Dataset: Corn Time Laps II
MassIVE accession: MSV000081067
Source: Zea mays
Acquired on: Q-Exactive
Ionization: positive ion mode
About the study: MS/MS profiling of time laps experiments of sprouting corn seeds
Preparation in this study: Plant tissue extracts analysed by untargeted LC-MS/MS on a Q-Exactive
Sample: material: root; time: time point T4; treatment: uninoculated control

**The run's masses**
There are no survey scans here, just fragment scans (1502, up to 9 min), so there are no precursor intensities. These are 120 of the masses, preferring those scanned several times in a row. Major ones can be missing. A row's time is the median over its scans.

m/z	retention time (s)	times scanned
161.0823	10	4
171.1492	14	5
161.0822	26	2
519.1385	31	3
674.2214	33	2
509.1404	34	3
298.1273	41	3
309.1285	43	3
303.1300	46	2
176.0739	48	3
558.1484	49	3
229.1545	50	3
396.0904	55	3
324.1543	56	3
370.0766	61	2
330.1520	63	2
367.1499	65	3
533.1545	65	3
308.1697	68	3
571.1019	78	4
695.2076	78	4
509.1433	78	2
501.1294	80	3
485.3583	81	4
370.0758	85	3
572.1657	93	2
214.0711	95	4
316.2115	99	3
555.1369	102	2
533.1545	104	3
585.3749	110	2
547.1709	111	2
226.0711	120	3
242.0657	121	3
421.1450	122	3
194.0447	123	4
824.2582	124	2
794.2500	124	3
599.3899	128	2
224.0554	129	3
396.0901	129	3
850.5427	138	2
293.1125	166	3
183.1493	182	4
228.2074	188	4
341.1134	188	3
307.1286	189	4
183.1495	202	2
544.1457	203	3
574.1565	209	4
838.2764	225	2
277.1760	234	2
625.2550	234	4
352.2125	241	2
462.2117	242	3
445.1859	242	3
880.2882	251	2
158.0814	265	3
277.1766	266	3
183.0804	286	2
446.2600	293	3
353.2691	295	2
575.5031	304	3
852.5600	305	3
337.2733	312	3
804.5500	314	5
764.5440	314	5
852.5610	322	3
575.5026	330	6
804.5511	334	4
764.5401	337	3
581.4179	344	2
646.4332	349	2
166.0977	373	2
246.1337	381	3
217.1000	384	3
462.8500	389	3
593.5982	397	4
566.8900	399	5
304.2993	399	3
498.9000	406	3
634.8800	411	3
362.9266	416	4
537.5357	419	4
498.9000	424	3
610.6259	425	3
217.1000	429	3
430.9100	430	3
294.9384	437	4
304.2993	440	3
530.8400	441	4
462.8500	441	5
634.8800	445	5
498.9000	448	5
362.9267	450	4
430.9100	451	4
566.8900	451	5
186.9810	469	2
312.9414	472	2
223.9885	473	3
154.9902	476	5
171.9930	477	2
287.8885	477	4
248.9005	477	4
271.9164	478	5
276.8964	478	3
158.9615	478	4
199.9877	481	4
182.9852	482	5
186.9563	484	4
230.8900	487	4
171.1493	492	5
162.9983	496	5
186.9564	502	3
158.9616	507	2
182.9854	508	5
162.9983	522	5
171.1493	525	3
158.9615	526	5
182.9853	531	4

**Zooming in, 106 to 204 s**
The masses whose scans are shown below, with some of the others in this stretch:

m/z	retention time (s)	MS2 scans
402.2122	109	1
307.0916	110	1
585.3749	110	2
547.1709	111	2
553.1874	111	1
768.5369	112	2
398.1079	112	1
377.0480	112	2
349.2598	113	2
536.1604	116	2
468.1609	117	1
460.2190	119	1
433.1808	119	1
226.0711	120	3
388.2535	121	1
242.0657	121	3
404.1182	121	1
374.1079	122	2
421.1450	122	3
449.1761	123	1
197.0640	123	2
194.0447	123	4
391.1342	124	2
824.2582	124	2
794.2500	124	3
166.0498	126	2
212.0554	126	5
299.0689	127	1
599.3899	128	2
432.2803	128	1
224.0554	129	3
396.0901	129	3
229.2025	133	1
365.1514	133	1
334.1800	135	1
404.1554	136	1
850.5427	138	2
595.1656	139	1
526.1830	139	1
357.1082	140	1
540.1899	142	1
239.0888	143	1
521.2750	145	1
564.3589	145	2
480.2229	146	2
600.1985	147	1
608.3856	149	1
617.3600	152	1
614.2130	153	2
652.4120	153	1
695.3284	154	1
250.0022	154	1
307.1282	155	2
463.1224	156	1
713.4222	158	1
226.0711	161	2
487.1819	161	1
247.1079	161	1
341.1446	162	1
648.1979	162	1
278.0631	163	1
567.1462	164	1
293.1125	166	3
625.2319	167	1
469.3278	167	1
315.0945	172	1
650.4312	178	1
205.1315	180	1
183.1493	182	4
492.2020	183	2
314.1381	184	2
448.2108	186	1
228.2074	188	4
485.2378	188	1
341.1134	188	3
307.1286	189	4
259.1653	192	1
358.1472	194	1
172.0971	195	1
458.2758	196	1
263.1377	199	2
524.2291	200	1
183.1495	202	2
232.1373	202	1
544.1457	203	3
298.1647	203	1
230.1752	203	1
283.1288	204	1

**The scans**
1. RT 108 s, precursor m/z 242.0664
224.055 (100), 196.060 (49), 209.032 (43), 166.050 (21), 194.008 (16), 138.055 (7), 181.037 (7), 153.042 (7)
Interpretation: Fragment formulas: 224.055 C10H10NO5+, 196.060 C9H10NO4+, 166.050 C8H8NO3+. Ion formula probably C10H12NO6+. Confidence 0.68.

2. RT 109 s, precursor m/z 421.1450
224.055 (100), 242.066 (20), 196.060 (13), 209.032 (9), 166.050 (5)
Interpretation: C16H25N2O11+; most likely C16H21NO11 as [M+NH4]+. No structure assigned. Confidence 0.99.

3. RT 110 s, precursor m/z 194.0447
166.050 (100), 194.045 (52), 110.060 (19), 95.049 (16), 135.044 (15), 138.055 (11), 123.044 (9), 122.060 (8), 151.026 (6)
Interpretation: Assigned ions: 166.050 C8H8NO3+, 138.055 C7H8NO2+, 135.044 C8H7O2+, 123.044 C7H7O2+, 110.060 C6H8NO+, 95.049 C6H7O+. Composition C9H8NO4+; not identified further. May be an in-source fragment. Confidence 1.00.

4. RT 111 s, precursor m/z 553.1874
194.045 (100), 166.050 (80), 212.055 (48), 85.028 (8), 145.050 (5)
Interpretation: [M+NH4]+ of C21H29NO15; a weak lead is DIBOA dihexose, COc1ccc2c(c1)OC(OC1OC(CO)C(O)C(OC3OC(CO)C(O)C(O)C3O)C1O)C(=O)N2O or something close to it. Confidence 0.53. Likely class: Benzoxazines.
Ranked candidates for C21H29NO15 [M+NH4]+:
DIBOA dihexose, COc1ccc2c(c1)OC(OC1OC(CO)C(O)C(OC3OC(CO)C(O)C(O)C3O)C1O)C(=O)N2O (0.26)
COc1ccc2c(c1)OC(OC1OC(CO)C(O)C(O)C1O)C(=O)N2OC1OC(CO)C(O)C(O)C1O (0.13)
COc1ccc2c(c1)OC(OC1OC(COC3OC(CO)C(O)C(O)C3O)C(O)C(O)C1O)C(=O)N2O (in silico) (0.05)
COc1ccc2c(c1)OC(OC1OC(CO)C(OC3OC(CO)C(O)C(O)C3O)C(O)C1O)C(=O)N2O (in silico) (0.03)
DIMBOA + O-Hex-Hex, COc1ccc2c(c1)OC(OC1OC(CO)C(O)C(O)C1OC1OC(CO)C(O)C(O)C1O)C(=O)N2O (in silico) (0.03)
not listed (0.50)

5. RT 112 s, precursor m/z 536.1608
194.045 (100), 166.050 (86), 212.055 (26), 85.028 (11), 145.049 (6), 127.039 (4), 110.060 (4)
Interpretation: Appears at about the same time as scan 4, and together they fit one molecule, C21H29NO15, as [M+NH4]+ there and [M+H]+ here. The ion is then C21H30NO15+.

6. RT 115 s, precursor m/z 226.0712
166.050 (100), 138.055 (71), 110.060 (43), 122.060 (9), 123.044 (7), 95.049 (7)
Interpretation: Assigned product ions: 166.050 C8H8NO3+, 138.055 C7H8NO2+. Composition C10H12NO5+; not identified further. Confidence 1.00.

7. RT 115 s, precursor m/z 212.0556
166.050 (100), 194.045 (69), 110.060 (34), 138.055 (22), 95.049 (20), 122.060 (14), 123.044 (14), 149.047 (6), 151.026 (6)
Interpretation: Composition C9H10NO5+; not identified further. Confidence 1.00. Likely class: Benzoxazines.

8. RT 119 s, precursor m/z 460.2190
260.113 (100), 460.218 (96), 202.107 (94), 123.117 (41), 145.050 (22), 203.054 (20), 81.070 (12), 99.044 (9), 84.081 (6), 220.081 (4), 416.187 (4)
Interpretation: Peaks explained: 260.113 C11H18NO6+, 202.107 C9H16NO4+, 123.117 C9H15+. Ion formula probably C21H34NO10+. Confidence 0.58.
Ranked candidates for C21H33NO10 [M+H]+:
CC1(C)CC(OC(=O)CCC(=O)O)CC(C)(C)N1CCOC(=O)CCC(=O)OCC(=O)O (in silico) (0.11)
not listed (0.89)

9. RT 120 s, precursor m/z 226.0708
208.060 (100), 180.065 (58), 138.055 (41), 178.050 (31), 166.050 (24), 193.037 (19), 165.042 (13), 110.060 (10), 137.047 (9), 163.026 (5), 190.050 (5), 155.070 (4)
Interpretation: Composition C10H12NO5+; not identified further. Confidence 1.00.

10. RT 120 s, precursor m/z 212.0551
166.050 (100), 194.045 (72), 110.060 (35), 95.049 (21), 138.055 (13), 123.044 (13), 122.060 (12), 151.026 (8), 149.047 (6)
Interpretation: Composition C9H10NO5+; not identified further. Confidence 1.00. Likely class: Benzoxazines.

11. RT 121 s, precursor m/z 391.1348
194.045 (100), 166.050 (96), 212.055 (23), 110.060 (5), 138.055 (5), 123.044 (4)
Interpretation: Fragments: 194.045 C9H8NO4+, 166.050 C8H8NO3+. [M+NH4]+ of C15H19NO10: DIMBOA + O-Hex, COc1ccc2c(c1)OC(OC1OC(CO)C(O)C(O)C1O)C(=O)N2O, or an isomer much like it. Confidence 0.90. Likely class: Organooxygen compounds.

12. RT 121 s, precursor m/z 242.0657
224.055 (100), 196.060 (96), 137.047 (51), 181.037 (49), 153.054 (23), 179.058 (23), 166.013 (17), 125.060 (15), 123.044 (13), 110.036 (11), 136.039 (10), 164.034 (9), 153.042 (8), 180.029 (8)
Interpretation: Peaks explained: 224.055 C10H10NO5+, 196.060 C9H10NO4+, 153.054 C8H9O3+. Composition C10H12NO6+; not identified further. Confidence 1.00.

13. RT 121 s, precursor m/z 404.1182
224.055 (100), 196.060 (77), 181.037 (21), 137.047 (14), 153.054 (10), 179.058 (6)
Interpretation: This mass peaks at the same time as that of scan 2, and together they fit one molecule, C16H21NO11, as [M+NH4]+ there and [M+H]+ here. Mass differences fit C6H12O6 to 224.055. [M+H]+ of C16H21NO11; a weak lead is COc1ccc2c(c1OC)OC(OC1OC(CO)C(O)C(O)C1O)C(=O)N2O or something close to it. Confidence 0.58. Likely class: Organooxygen compounds.

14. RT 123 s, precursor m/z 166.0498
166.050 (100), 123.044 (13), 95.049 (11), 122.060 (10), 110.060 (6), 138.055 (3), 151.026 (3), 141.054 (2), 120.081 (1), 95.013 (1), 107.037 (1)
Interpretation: Fragment formulas: 123.044 C7H7O2+, 122.060 C7H8NO+, 110.060 C6H8NO+, 95.049 C6H7O+. Level 3: C8H7NO3 | [M+H]+ | Coixol or isomer | COc1ccc2[nH]c(=O)oc2c1. Compound class: Benzoxazoles.

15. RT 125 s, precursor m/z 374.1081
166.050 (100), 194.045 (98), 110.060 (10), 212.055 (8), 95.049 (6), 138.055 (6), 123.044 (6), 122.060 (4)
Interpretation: Elutes with scan 11, and together they fit one molecule, C15H19NO10, as [M+NH4]+ there and [M+H]+ here. Peaks explained: 212.055 C9H10NO5+, 194.045 C9H8NO4+, 166.050 C8H8NO3+, 110.060 C6H8NO+. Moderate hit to DIMBOA + O-Hex, COc1ccc2c(c1)OC(OC1OC(CO)C(O)C(O)C1O)C(=O)N2O; C15H19NO10 as [M+H]+. The formula is firmer than the structure. Belongs to Organic oxygen compounds / Organooxygen compounds.

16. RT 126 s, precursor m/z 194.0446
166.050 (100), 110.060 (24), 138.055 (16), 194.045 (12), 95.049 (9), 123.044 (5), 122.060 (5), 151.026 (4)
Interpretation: Peaks explained: 166.050 C8H8NO3+, 110.060 C6H8NO+. Composition C9H8NO4+; not identified further. Confidence 1.00.

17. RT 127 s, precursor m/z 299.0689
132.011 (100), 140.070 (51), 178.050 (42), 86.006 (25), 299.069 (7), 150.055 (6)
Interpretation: Fragments: 178.050 C9H8NO3+, 140.070 C7H10NO2+, 132.011 C4H6NO2S+, 86.006 C3H4NS+. Ion formula probably C12H15N2O5S+. Confidence 0.51.

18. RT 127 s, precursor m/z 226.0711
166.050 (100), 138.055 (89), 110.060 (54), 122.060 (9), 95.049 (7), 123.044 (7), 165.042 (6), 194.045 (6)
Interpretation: Formula C10H11NO5, ion [M+H]+. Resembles HDMBOA (O(C)N1C(=O)C(O)Oc2cc(OC)ccc21) but not peak for peak; possibly an isomer. (Organoheterocyclic compounds > Benzoxazines)

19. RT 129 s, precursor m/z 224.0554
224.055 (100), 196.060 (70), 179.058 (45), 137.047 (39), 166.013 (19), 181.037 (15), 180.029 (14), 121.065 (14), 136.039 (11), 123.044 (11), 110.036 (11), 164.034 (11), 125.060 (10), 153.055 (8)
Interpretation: Composition C10H10NO5+; not identified further. May be an in-source fragment. Confidence 1.00.

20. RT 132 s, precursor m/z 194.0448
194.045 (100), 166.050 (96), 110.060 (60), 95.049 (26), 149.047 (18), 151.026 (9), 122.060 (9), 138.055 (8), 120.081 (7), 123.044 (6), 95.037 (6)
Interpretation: Assigned product ions: 166.050 C8H8NO3+, 110.060 C6H8NO+, 95.049 C6H7O+. Composition C9H8NO4+; not identified further. Confidence 1.00.

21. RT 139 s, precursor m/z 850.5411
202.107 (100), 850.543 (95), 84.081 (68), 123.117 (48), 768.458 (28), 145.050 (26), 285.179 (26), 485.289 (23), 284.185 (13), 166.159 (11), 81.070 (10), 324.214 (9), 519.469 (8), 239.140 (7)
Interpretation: By mass alone: 166.159 C11H20N+, 123.117 C9H15+, 84.081 C5H10N+, 81.070 C6H9+. Possible markers: 84.081 (lysine or pipecolate immonium). No formula scored well. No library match.

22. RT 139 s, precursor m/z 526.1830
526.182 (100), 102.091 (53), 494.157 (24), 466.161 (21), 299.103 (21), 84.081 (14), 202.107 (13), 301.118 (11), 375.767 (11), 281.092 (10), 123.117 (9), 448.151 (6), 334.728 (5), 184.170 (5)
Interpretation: Mass differences fit CH4O to 494.157, C2H4O2 to 466.161. By mass alone: 123.117 C9H15+, 84.081 C5H10N+. Possible markers: 84.081 (lysine or pipecolate immonium). No formula scored well. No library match.

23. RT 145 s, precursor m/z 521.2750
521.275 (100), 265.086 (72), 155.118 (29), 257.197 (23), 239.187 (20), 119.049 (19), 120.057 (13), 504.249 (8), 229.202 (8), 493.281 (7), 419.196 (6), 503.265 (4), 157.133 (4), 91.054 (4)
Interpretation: Mass differences fit NH3 to 504.249. Ion formula probably C29H37N4O5+. Confidence 0.63.

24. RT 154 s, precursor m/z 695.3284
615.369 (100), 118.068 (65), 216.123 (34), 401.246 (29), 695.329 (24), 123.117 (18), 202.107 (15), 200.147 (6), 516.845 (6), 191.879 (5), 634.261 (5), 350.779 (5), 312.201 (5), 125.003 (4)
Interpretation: Mass differences fit SO3 to 615.369. By mass alone: 123.117 C9H15+. No formula scored well. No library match.

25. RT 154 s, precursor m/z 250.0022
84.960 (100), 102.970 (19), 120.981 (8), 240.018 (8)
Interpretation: Likely inorganic or metal-containing ion. Confidence 0.80.

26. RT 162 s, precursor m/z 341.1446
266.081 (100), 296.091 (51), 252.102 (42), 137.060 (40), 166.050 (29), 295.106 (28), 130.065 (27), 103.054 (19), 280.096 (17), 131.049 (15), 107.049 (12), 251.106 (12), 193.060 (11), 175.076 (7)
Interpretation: By mass alone: 130.065 C9H8N+, 103.054 C8H7+. Possible markers: 130.065 (indole methylene). No formula scored well. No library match.

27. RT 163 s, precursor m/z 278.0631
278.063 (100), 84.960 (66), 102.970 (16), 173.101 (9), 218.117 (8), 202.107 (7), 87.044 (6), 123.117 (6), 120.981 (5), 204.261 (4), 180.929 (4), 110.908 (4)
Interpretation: Composition C11H13NNaO6+; not identified further. This ion alone may not settle the call.

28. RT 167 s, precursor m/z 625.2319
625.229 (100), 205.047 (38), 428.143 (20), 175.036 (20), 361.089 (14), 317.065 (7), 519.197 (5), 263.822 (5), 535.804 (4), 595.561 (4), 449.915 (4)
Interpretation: Tentative formulas, best first: C20H42N4O16P+ 0.14. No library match.

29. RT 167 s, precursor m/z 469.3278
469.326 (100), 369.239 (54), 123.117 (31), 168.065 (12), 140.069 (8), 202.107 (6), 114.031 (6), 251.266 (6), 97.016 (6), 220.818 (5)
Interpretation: By mass alone: 123.117 C9H15+. Tentative formulas, best first: C25H45N2O6+ 0.17. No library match.

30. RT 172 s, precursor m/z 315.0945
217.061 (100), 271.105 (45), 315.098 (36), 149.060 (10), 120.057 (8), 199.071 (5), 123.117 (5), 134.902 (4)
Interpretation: Mass differences fit CO2 to 271.105. Tentative formulas, best first: C14H16N2NaO5+ 0.09. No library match.

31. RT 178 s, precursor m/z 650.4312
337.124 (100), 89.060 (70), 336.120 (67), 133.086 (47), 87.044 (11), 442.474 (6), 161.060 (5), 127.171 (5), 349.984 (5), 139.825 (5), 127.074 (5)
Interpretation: Composition C29H64NO14+; not identified further. A better scan would help confirm this.

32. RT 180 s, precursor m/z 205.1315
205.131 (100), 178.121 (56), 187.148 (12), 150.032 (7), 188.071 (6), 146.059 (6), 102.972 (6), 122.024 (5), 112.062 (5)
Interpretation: Mass differences fit HCN to 178.121. Ion formula probably C10H18N2NaO+. Confidence 0.58.

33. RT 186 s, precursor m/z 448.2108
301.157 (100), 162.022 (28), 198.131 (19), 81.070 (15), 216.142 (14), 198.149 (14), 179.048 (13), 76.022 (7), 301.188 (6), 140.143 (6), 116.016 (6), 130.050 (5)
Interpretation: [M+H]+ of C19H33N3O7S; a weak lead is CCCCCCC(CC=O)SCC(NC(=O)CCC(N)C(=O)O)C(=O)NCC(=O)O or something close to it. Confidence 0.50. Likely class: Carboxylic acids and derivatives.
Ranked candidates for C19H33N3O7S [M+H]+:
CCCCCCC(CC=O)SCC(NC(=O)CCC(N)C(=O)O)C(=O)NCC(=O)O (0.42)
CCCCCCCC(C=O)SCC(NC(=O)CCC(N)C(=O)O)C(=O)NCC(=O)O (in silico) (0.04)
not listed (0.54)

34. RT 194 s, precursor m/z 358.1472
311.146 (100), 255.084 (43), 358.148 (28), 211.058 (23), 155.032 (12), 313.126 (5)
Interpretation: Tentative formulas, best first: C14H25NNaO8+ 0.49. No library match.

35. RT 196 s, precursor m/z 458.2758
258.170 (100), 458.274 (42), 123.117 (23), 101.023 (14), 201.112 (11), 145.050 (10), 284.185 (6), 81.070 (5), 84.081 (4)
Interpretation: By mass alone: 123.117 C9H15+, 101.023 C4H5O3+. Tentative formulas, best first: C23H40NO8+ 0.35. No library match.

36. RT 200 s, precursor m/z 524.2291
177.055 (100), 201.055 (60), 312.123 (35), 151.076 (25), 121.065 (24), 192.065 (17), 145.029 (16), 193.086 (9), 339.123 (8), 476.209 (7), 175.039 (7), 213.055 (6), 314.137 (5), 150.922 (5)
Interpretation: By mass alone: 121.065 C8H9O+. Tentative formulas, best first: C29H34NO8+ 0.44. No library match.

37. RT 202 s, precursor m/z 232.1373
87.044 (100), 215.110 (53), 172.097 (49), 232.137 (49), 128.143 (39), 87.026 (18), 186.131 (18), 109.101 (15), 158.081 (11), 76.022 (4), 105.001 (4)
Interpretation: Mass differences fit NH3 to 215.110, CH2O2 to 186.131. Ion formula probably C11H22NO2S+. This spectrum alone may not be enough to confirm it. Confidence 0.74.
Ranked candidates for C11H21NO2S [M+H]+:
2-heptyl-1,3-thiazolidine-4-carboxylic acid, CCCCCCCC1NC(C(=O)O)CS1 (0.43)
not listed (0.57)

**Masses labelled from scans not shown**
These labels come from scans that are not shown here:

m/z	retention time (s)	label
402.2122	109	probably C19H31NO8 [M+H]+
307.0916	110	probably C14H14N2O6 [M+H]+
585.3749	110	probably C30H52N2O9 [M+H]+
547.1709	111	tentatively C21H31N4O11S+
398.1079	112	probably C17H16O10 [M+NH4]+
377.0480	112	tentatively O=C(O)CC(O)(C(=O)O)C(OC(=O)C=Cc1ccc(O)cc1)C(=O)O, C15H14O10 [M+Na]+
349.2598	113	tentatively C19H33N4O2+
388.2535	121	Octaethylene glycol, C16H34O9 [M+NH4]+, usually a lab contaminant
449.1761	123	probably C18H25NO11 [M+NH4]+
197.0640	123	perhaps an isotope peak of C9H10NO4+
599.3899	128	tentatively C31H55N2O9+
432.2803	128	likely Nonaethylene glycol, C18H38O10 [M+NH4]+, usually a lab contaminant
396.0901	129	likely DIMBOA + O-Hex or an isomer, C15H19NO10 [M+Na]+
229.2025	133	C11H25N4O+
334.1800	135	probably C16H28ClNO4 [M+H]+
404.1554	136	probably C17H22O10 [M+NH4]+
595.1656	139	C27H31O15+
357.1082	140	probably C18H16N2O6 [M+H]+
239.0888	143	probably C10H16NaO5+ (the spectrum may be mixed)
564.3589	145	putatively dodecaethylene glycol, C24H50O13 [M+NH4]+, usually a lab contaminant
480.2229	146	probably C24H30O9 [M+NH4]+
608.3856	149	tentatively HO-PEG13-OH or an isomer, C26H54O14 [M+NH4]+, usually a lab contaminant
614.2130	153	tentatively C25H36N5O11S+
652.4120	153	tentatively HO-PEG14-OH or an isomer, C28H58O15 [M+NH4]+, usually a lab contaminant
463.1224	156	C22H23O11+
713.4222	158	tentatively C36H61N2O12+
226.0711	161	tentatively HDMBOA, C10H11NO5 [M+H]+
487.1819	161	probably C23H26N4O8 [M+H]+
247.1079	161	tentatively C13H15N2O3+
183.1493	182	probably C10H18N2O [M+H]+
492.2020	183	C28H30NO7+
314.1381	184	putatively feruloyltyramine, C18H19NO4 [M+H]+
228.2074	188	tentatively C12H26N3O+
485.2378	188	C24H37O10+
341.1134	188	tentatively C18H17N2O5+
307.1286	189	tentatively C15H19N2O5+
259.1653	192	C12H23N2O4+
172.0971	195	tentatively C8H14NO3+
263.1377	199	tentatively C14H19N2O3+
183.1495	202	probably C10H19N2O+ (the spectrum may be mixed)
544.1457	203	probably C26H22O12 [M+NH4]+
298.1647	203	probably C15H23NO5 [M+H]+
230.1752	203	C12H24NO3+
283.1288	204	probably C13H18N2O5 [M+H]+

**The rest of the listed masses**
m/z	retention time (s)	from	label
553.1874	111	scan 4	tentatively DIBOA dihexose or an isomer, C21H29NO15 [M+NH4]+
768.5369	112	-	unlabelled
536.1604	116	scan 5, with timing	probably [M+H]+ of the molecule that gives 553.1874 (tentatively DIBOA dihexose or an isomer)
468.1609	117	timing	probably [2M+NH4]+ of the molecule that gives 226.0711 (tentatively HDMBOA or an isomer)
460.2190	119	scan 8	tentatively C21H34NO10+
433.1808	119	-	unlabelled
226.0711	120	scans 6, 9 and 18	tentatively HDMBOA or an isomer, C10H11NO5 [M+H]+
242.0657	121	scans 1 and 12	tentatively C10H12NO6+
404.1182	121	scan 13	tentatively COc1ccc2c(c1OC)OC(OC1OC(CO)C(O)C(O)C1O)C(=O)N2O or an isomer, C16H21NO11 [M+H]+
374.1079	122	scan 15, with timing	probably [M+H]+ of the molecule that gives 391.1342 (DIMBOA + O-Hex or an isomer)
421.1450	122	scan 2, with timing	probably [M+NH4]+ of the molecule that gives 404.1182 (C16H21NO11)
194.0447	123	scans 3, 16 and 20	C9H8NO4+
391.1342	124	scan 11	DIMBOA + O-Hex or an isomer, C15H19NO10 [M+NH4]+
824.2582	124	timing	probably [2M+NH4]+ of the molecule that gives 404.1182 (C16H21NO11)
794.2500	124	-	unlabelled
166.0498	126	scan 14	tentatively Coixol or an isomer, C8H7NO3 [M+H]+
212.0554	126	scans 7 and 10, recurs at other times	C9H10NO5+ (perhaps background, or a peak's tail)
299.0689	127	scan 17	tentatively C12H15N2O5S+
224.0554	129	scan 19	C10H10NO5+
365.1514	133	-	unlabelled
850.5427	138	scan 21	unlabelled
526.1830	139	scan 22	unlabelled
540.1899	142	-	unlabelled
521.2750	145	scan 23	tentatively C29H37N4O5+
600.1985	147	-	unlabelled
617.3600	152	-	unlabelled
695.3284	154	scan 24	unlabelled
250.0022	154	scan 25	probably an inorganic or metal-containing ion
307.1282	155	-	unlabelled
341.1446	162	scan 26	unlabelled
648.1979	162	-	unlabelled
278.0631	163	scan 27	probably C11H13NNaO6+
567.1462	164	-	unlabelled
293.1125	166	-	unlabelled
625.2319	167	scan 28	unlabelled
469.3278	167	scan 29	unlabelled
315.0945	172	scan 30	unlabelled
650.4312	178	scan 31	probably C29H64NO14+
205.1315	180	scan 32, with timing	probably [M+Na]+ of the molecule that gives 183.1493 (C10H18N2O)
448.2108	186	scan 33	tentatively CCCCCCC(CC=O)SCC(NC(=O)CCC(N)C(=O)O)C(=O)NCC(=O)O or an isomer, C19H33N3O7S [M+H]+
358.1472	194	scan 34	unlabelled
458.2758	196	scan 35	unlabelled
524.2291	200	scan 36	unlabelled
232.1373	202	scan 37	tentatively C11H22NO2S+

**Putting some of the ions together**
- At 111 s, 2 masses probably come from one molecule, tentatively DIBOA dihexose or an isomer (C21H29NO15): 553.1874 [M+NH4]+ and 536.1604 [M+H]+.
- At 120 s, 2 masses probably come from one molecule, tentatively HDMBOA or an isomer (C10H11NO5): 226.0711 [M+H]+ and 468.1609 [2M+NH4]+.
- At 121 s, 3 masses probably come from one molecule, tentatively COc1ccc2c(c1OC)OC(OC1OC(CO)C(O)C(O)C1O)C(=O)N2O or an isomer (C16H21NO11): 404.1182 [M+H]+, 421.1450 [M+NH4]+ and 824.2582 [2M+NH4]+.
- At 124 s, 2 masses probably come from one molecule, DIMBOA + O-Hex or an isomer (C15H19NO10): 391.1342 [M+NH4]+ and 374.1079 [M+H]+.
- At 182 s, 2 masses probably come from one molecule, C10H18N2O: 183.1493 [M+H]+ and 205.1315 [M+Na]+.